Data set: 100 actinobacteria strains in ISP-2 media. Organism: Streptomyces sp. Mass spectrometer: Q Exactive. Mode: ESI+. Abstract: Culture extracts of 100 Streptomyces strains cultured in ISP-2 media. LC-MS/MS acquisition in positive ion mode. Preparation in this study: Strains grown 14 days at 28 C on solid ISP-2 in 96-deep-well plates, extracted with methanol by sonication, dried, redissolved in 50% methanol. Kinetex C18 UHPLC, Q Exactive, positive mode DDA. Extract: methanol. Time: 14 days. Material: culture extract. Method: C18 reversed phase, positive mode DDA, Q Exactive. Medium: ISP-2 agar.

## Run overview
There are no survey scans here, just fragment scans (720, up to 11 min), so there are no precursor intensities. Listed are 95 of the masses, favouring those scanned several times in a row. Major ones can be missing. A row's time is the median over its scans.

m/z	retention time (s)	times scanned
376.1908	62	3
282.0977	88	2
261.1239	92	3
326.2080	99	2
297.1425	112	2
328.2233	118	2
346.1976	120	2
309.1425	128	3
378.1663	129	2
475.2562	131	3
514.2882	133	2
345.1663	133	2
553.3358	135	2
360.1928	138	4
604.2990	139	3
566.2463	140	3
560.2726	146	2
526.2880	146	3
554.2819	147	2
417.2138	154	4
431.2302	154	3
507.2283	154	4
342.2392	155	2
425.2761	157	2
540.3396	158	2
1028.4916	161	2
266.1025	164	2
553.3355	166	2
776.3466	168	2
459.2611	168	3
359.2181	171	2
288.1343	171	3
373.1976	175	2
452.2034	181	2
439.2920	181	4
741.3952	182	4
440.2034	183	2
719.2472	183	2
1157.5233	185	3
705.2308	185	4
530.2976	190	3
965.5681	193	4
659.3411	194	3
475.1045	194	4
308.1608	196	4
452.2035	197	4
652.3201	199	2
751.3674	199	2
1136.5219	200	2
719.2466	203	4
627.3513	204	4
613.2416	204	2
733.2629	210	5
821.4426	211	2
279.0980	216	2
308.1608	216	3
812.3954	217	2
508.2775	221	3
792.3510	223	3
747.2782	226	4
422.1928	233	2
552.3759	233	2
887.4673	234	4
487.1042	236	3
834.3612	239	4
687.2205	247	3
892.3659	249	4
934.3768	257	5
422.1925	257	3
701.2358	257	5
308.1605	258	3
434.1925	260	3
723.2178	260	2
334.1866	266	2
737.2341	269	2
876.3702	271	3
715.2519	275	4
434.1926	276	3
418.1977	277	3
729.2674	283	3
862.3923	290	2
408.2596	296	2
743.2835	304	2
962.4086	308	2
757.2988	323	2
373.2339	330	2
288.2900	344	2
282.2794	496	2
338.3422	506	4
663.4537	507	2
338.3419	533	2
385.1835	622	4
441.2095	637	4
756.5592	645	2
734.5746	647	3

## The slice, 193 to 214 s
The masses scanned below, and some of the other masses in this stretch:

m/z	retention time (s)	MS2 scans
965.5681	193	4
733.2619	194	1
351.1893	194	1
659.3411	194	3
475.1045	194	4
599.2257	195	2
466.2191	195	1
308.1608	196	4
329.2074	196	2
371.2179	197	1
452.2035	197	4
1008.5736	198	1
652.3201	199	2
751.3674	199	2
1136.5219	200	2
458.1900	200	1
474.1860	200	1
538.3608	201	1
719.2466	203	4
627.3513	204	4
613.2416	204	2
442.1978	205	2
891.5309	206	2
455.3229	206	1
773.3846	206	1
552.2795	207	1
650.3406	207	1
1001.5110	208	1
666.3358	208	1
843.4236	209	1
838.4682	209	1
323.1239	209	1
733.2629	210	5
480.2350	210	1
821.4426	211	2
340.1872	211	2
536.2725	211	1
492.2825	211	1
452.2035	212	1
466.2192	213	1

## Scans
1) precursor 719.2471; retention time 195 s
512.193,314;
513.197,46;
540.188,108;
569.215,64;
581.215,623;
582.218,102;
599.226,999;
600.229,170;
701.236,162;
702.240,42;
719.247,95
Mass differences fit H2O to 701.236. Ranked ion formulas (unconfirmed): C34H40FN2O14+ 0.89; C37H39N2O13+ 0.10. Top candidate: [M+H]+ of C34H39FN2O14. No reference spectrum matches.

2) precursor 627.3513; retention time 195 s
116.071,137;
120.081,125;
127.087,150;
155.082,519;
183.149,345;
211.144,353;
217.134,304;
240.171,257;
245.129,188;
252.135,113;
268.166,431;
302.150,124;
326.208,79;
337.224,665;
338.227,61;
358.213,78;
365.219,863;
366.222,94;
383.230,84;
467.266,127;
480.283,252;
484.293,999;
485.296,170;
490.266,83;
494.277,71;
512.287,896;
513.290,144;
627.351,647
C32H47N6O7+; most likely C32H46N6O7 as [M+H]+. No structure assigned.
Chance of each structure for C32H46N6O7 [M+H]+:
CCC(C)C(NC(=O)C1CCCN1C(=O)CNC(=O)C1CCCN1C(=O)C(N)Cc1ccccc1)C(=O)N1CCCC1C(=O)O (in silico): 0.07
CC(C)CC(NC(=O)C1CCCN1C(=O)CNC(=O)C1CCCN1C(=O)C(N)Cc1ccccc1)C(=O)N1CCCC1C(=O)O (in silico): 0.05
not listed: 0.88
Peaks:
627.351: precursor
512.287: C27H38N5O5+
494.277: C27H36N5O4+
490.266: C24H36N5O6+
484.293: C26H38N5O4+
480.283: C23H38N5O6+
467.266: C26H35N4O4+
383.230: C18H31N4O5+
365.219: C18H29N4O4+
358.213: C20H28N3O3+
326.208: C16H28N3O4+
302.150: C16H20N3O3+
268.166: C13H22N3O3+
252.135: C12H18N3O3+
245.129: C14H17N2O2+
240.171: C12H22N3O2+
217.134: C13H17N2O+
211.144: C11H19N2O2+
183.149: C10H19N2O+
155.082: C7H11N2O2+
127.087: C6H11N2O+
120.081: C8H10N+
116.071: C5H10NO2+

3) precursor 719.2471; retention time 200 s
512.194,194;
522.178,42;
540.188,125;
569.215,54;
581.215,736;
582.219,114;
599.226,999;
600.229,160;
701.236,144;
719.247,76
Ion C34H40FN2O14+; neutral C34H39FN2O14, RDBE 16; structure open.
Peaks:
719.247: precursor
701.236: C34H38FN2O13+ loss of H2O

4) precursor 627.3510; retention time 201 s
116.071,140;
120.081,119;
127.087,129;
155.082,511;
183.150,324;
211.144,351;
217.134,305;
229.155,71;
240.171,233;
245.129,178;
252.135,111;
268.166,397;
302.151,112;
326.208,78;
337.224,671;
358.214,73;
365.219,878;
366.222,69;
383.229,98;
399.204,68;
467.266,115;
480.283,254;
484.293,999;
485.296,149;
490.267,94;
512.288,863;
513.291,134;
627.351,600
C32H47N6O7+; most likely C32H46N6O7 as [M+H]+. No structure assigned.
Chance of each structure for C32H46N6O7 [M+H]+:
CCC(C)C(NC(=O)C1CCCN1C(=O)CNC(=O)C1CCCN1C(=O)C(N)Cc1ccccc1)C(=O)N1CCCC1C(=O)O (in silico): 0.07
CC(C)CC(NC(=O)C1CCCN1C(=O)CNC(=O)C1CCCN1C(=O)C(N)Cc1ccccc1)C(=O)N1CCCC1C(=O)O (in silico): 0.05
not listed: 0.88
Peaks:
627.351: precursor
512.288: C27H38N5O5+
490.267: C24H36N5O6+
484.293: C26H38N5O4+
480.283: C23H38N5O6+
467.266: C26H35N4O4+
399.204: C21H27N4O4+
383.229: C18H31N4O5+
365.219: C18H29N4O4+
358.214: C20H28N3O3+
326.208: C16H28N3O4+
302.151: C16H20N3O3+
268.166: C13H22N3O3+
252.135: C12H18N3O3+
245.129: C14H17N2O2+
240.171: C12H22N3O2+
229.155: C11H21N2O3+
217.134: C13H17N2O+
211.144: C11H19N2O2+
183.150: C10H19N2O+
155.082: C7H11N2O2+
127.087: C6H11N2O+
120.081: C8H10N+
116.071: C5H10NO2+

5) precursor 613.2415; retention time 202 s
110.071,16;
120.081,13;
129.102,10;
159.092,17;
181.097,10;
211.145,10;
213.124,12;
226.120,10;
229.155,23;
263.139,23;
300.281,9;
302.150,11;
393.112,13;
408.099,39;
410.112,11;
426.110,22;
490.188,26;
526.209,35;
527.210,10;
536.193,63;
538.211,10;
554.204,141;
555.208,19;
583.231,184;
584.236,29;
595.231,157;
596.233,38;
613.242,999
Mass differences fit H2O to 595.231, CH2O to 583.231. By mass alone: 159.092 C10H11N2+, 129.102 C6H13N2O+, 120.081 C8H10N+. Ranked ion formulas (unconfirmed): C32H36ClF2N4O4+ 0.47; C31H36F2N4O5P+ 0.47. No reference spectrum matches.

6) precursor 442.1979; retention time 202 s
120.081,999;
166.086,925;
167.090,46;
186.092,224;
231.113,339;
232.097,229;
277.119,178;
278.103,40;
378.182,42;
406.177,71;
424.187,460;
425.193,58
C23H28N3O6+; most likely C23H27N3O6 as [M+H]+. No structure assigned.
Chance of each structure for C23H27N3O6 [M+H]+:
NC(CCC(=O)NC(Cc1ccccc1)C(=O)NC(Cc1ccccc1)C(=O)O)C(=O)O (in silico): 0.09
NC(CCC(=O)NC(Cc1ccccc1)C(=O)O)C(=O)NC(Cc1ccccc1)C(=O)O (in silico): 0.08
Glu-Phe-Phe, NC(CCC(=O)O)C(=O)NC(Cc1ccccc1)C(=O)NC(Cc1ccccc1)C(=O)O: 0.04
not listed: 0.79
Peaks:
424.187: C23H26N3O5+ loss of H2O
406.177: C23H24N3O4+ loss of 2 H2O
378.182: C22H24N3O3+ loss of CH2O2 + H2O
278.103: C14H16NO5+
277.119: C14H17N2O4+
232.097: C13H14NO3+
231.113: C13H15N2O2+
186.092: C12H12NO+
166.086: C9H12NO2+
120.081: C8H10N+

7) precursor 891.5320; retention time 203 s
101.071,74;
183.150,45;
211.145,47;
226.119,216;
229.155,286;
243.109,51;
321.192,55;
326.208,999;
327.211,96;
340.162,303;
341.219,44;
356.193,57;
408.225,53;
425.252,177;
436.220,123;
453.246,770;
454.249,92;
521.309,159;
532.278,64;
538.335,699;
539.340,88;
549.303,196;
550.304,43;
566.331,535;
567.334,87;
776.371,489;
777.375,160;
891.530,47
Tentatively CCC(C)C(NC(=O)C(CC(N)=O)NC(=O)C(CCC(N)=O)NC(=O)C1CCCN1C(=O)C(N)CC(C)C)C(=O)N1CCCC1C(=O)N1CCCC1C(=O)NC(CC(C)C)C(=O)O or a related isomer (C42H70N10O11, [M+H]+).
Chance of each structure for C42H70N10O11 [M+H]+:
CCC(C)C(NC(=O)C(CC(N)=O)NC(=O)C(CCC(N)=O)NC(=O)C1CCCN1C(=O)C(N)CC(C)C)C(=O)N1CCCC1C(=O)N1CCCC1C(=O)NC(CC(C)C)C(=O)O: 0.13
not listed: 0.87
Peaks:
891.530: precursor
229.155: C11H21N2O3+
226.119: C10H16N3O3+
211.145: C11H19N2O2+
183.150: C10H19N2O+
101.071: C4H9N2O+

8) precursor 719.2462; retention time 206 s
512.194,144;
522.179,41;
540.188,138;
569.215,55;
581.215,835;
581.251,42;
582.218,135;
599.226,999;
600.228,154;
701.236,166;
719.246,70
Mass differences fit H2O to 701.236. Ranked ion formulas (unconfirmed): C34H40FN2O14+ 0.77; C37H39N2O13+ 0.15. Top candidate: [M+H]+ of C34H39FN2O14. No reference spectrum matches.

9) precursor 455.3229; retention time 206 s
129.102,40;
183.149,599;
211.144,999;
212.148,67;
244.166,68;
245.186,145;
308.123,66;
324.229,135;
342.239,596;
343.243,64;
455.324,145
C23H43N4O5+; most likely C23H42N4O5 as [M+H]+. No structure assigned.
Peaks:
455.324: precursor
342.239: C17H32N3O4+
324.229: C17H30N3O3+
245.186: C12H25N2O3+
244.166: C11H22N3O3+
211.144: C11H19N2O2+
183.149: C10H19N2O+
129.102: C6H13N2O+

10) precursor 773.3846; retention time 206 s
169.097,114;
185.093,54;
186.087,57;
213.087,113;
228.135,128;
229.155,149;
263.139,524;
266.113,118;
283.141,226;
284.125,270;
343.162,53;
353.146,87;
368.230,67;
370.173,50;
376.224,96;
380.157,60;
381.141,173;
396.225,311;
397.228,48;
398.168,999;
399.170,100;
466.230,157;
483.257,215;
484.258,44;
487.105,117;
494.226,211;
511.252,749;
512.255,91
C36H53N8O11+; most likely C36H52N8O11 as [M+H]+. No structure assigned.
Peaks:
494.226: C22H32N5O8+
263.139: C14H19N2O3+
229.155: C11H21N2O3+
228.135: C10H18N3O3+
186.087: C7H12N3O3+
185.093: C8H13N2O3+
169.097: C8H13N2O2+

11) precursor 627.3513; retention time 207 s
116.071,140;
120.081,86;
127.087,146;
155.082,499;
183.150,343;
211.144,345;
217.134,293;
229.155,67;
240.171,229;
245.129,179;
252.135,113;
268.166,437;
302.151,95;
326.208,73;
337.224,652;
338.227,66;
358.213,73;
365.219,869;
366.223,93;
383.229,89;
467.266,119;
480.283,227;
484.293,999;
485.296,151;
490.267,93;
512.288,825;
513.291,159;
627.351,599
C32H47N6O7+; most likely C32H46N6O7 as [M+H]+. No structure assigned.
Chance of each structure for C32H46N6O7 [M+H]+:
CCC(C)C(NC(=O)C1CCCN1C(=O)CNC(=O)C1CCCN1C(=O)C(N)Cc1ccccc1)C(=O)N1CCCC1C(=O)O (in silico): 0.07
CC(C)CC(NC(=O)C1CCCN1C(=O)CNC(=O)C1CCCN1C(=O)C(N)Cc1ccccc1)C(=O)N1CCCC1C(=O)O (in silico): 0.05
not listed: 0.88
Peaks:
627.351: precursor
512.288: C27H38N5O5+
490.267: C24H36N5O6+
484.293: C26H38N5O4+
480.283: C23H38N5O6+
467.266: C26H35N4O4+
383.229: C18H31N4O5+
365.219: C18H29N4O4+
358.213: C20H28N3O3+
326.208: C16H28N3O4+
268.166: C13H22N3O3+
252.135: C12H18N3O3+
245.129: C14H17N2O2+
240.171: C12H22N3O2+
229.155: C11H21N2O3+
217.134: C13H17N2O+
211.144: C11H19N2O2+
183.150: C10H19N2O+
155.082: C7H11N2O2+
127.087: C6H11N2O+
120.081: C8H10N+
116.071: C5H10NO2+

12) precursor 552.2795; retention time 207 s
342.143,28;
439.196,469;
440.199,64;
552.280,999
C27H39N5NaO6+; most likely C27H39N5O6 as [M+Na]+. No structure assigned.
Chance of each structure for C27H39N5O6 [M+Na]+:
CCC(C)C(NC(=O)C1CCCN1C(=O)C(Cc1ccccc1)NC(=O)C1CCCN1C(=O)CN)C(=O)O: 0.48
CC(C)CC(NC(=O)C1CCCN1C(=O)C(Cc1ccccc1)NC(=O)C1CCCN1C(=O)CN)C(=O)O: 0.11
not listed: 0.41

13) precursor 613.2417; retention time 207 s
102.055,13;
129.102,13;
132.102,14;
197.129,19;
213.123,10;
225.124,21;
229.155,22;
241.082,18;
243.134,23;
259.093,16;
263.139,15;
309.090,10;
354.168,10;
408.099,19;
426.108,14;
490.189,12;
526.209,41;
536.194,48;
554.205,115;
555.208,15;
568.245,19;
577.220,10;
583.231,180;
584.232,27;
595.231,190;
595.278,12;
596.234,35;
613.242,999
Mass differences fit H2O to 595.231, CH2O to 583.231. By mass alone: 132.102 C6H14NO2+, 129.102 C6H13N2O+, 102.055 C4H8NO2+. Ranked ion formulas (unconfirmed): C32H33N6O7+ 0.19; C22H42N2NaO16+ 0.09. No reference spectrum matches.

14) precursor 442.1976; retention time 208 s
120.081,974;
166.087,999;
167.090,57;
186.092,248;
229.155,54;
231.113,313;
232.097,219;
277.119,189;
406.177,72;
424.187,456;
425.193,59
C23H28N3O6+; most likely C23H27N3O6 as [M+H]+. No structure assigned. Class: Carboxylic acids and derivatives.
Chance of each structure for C23H27N3O6 [M+H]+:
NC(CCC(=O)NC(Cc1ccccc1)C(=O)NC(Cc1ccccc1)C(=O)O)C(=O)O (in silico): 0.09
NC(CCC(=O)NC(Cc1ccccc1)C(=O)O)C(=O)NC(Cc1ccccc1)C(=O)O (in silico): 0.08
Glu-Phe-Phe, NC(CCC(=O)O)C(=O)NC(Cc1ccccc1)C(=O)NC(Cc1ccccc1)C(=O)O: 0.04
not listed: 0.79
Peaks:
424.187: C23H26N3O5+ loss of H2O
406.177: C23H24N3O4+ loss of 2 H2O
277.119: C14H17N2O4+
232.097: C13H14NO3+
231.113: C13H15N2O2+
229.155: C11H21N2O3+
186.092: C12H12NO+
166.087: C9H12NO2+
120.081: C8H10N+

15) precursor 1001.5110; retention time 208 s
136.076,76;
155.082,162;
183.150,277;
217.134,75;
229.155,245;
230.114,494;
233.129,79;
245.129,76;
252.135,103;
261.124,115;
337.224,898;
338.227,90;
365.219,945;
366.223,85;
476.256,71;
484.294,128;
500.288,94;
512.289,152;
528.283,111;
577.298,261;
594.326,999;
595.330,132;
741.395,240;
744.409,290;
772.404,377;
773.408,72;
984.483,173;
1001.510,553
Tentatively CCC(C)C(NC(=O)C1CCCN1C(=O)CNC(=O)C1CCCN1C(=O)C(Cc1ccccc1)NC(=O)C1CCCN1C(=O)C(N)Cc1ccc(O)cc1)C(=O)N1CCCC1C(=O)NC(CC(N)=O)C(=O)O or a related isomer (C50H68N10O12, [M+H]+).
Chance of each structure for C50H68N10O12 [M+H]+:
CCC(C)C(NC(=O)C1CCCN1C(=O)CNC(=O)C1CCCN1C(=O)C(Cc1ccccc1)NC(=O)C1CCCN1C(=O)C(N)Cc1ccc(O)cc1)C(=O)N1CCCC1C(=O)NC(CC(N)=O)C(=O)O: 0.38
not listed: 0.62
Peaks:
1001.510: precursor
984.483: C50H66N9O12+ loss of NH3
261.124: C14H17N2O3+
252.135: C12H18N3O3+
245.129: C14H17N2O2+
233.129: C13H17N2O2+
229.155: C11H21N2O3+
217.134: C13H17N2O+
183.150: C10H19N2O+
155.082: C7H11N2O2+
136.076: C8H10NO+

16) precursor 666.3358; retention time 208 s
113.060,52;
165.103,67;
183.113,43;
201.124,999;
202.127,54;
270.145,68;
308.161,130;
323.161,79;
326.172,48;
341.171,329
By mass alone: 165.103 C9H13N2O+, 113.060 C6H9O2+. No confident formula. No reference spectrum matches.

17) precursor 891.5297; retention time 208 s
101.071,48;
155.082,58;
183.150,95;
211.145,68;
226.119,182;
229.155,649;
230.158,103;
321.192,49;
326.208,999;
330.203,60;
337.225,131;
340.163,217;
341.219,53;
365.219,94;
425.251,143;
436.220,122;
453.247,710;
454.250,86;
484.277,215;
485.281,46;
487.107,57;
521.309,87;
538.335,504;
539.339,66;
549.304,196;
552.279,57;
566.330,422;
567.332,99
Tentatively CCC(C)C(NC(=O)C(CC(N)=O)NC(=O)C(CCC(N)=O)NC(=O)C1CCCN1C(=O)C(N)CC(C)C)C(=O)N1CCCC1C(=O)N1CCCC1C(=O)NC(CC(C)C)C(=O)O or a related isomer (C42H70N10O11, [M+H]+).
Chance of each structure for C42H70N10O11 [M+H]+:
CCC(C)C(NC(=O)C(CC(N)=O)NC(=O)C(CCC(N)=O)NC(=O)C1CCCN1C(=O)C(N)CC(C)C)C(=O)N1CCCC1C(=O)N1CCCC1C(=O)NC(CC(C)C)C(=O)O: 0.13
not listed: 0.87
Peaks:
229.155: C11H21N2O3+
226.119: C10H16N3O3+
211.145: C11H19N2O2+
183.150: C10H19N2O+
155.082: C7H11N2O2+
101.071: C4H9N2O+

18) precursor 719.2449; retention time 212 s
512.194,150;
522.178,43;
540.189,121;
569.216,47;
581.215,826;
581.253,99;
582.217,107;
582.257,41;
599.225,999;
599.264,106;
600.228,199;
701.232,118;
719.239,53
Mass differences fit H2O to 701.232. Ranked ion formulas (unconfirmed): C34H40FN2O14+ 0.75; C37H39N2O13+ 0.24. Top candidate: [M+H]+ of C34H39FN2O14. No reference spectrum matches.

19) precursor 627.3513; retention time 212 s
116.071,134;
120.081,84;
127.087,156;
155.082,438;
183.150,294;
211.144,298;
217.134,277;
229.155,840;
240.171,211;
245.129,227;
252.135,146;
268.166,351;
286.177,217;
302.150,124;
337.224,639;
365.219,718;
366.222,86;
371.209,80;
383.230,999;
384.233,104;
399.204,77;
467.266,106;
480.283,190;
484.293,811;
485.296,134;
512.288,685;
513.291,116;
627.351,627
C32H47N6O7+; most likely C32H46N6O7 as [M+H]+. No structure assigned.
Chance of each structure for C32H46N6O7 [M+H]+:
Isoleucine, L-prolyl-phenylalanyl-prolylglycyl-prolyl-, CCC(C)C(NC(=O)C1CCCN1C(=O)CNC(=O)C1CCCN1C(=O)C(Cc1ccccc1)NC(=O)C1CCCN1)C(=O)O: 0.12
CC(C)CC(NC(=O)C1CCCN1C(=O)CNC(=O)C1CCCN1C(=O)C(N)Cc1ccccc1)C(=O)N1CCCC1C(=O)O (in silico): 0.03
not listed: 0.85
Peaks:
627.351: precursor
512.288: C27H38N5O5+
484.293: C26H38N5O4+
480.283: C23H38N5O6+
467.266: C26H35N4O4+
399.204: C21H27N4O4+
383.230: C18H31N4O5+
371.209: C20H27N4O3+
365.219: C18H29N4O4+
302.150: C16H20N3O3+
286.177: C13H24N3O4+
268.166: C13H22N3O3+
252.135: C12H18N3O3+
245.129: C14H17N2O2+
240.171: C12H22N3O2+
229.155: C11H21N2O3+
217.134: C13H17N2O+
211.144: C11H19N2O2+
183.150: C10H19N2O+
155.082: C7H11N2O2+
127.087: C6H11N2O+
120.081: C8H10N+
116.071: C5H10NO2+

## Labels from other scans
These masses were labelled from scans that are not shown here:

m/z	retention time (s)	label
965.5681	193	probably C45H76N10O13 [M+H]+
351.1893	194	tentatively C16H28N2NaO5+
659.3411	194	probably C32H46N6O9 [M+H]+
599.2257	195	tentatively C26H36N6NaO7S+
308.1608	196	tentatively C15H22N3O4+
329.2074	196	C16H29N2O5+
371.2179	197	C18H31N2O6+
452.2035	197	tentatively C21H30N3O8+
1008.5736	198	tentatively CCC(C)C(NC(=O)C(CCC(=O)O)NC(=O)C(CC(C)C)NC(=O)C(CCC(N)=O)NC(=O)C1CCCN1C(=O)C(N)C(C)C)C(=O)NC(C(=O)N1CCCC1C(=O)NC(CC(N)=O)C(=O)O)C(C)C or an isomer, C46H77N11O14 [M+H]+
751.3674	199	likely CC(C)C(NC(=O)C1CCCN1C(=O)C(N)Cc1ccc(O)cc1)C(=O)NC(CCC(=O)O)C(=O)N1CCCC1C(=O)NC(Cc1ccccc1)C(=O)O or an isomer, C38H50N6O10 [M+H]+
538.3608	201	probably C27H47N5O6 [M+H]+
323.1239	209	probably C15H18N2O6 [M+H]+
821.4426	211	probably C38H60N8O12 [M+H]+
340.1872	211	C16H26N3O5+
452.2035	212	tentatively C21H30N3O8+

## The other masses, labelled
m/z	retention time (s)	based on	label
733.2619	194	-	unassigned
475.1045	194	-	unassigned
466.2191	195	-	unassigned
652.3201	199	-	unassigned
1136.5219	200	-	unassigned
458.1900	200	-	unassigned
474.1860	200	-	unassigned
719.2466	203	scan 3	C34H40FN2O14+
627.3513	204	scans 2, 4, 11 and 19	probably C32H46N6O7 [M+H]+
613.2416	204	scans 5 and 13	unassigned
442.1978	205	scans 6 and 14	probably C23H27N3O6 [M+H]+
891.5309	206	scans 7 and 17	tentatively CCC(C)C(NC(=O)C(CC(N)=O)NC(=O)C(CCC(N)=O)NC(=O)C1CCCN1C(=O)C(N)CC(C)C)C(=O)N1CCCC1C(=O)N1CCCC1C(=O)NC(CC(C)C)C(=O)O or an isomer, C42H70N10O11 [M+H]+
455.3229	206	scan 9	probably C23H42N4O5 [M+H]+
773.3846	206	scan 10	probably C36H52N8O11 [M+H]+
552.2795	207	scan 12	probably C27H39N5O6 [M+Na]+
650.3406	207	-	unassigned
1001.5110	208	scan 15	tentatively CCC(C)C(NC(=O)C1CCCN1C(=O)CNC(=O)C1CCCN1C(=O)C(Cc1ccccc1)NC(=O)C1CCCN1C(=O)C(N)Cc1ccc(O)cc1)C(=O)N1CCCC1C(=O)NC(CC(N)=O)C(=O)O or an isomer, C50H68N10O12 [M+H]+
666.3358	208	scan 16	unassigned
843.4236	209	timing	probably [M+Na]+ of the molecule that gives 821.4426 (C38H60N8O12)
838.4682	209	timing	probably [M+NH4]+ of the molecule that gives 821.4426 (C38H60N8O12)
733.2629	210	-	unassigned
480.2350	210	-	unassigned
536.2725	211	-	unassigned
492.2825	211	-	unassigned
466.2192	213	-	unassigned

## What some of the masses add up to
- At 211 s, 3 masses probably come from one molecule, C38H60N8O12: 821.4426 [M+H]+, 843.4236 [M+Na]+ and 838.4682 [M+NH4]+.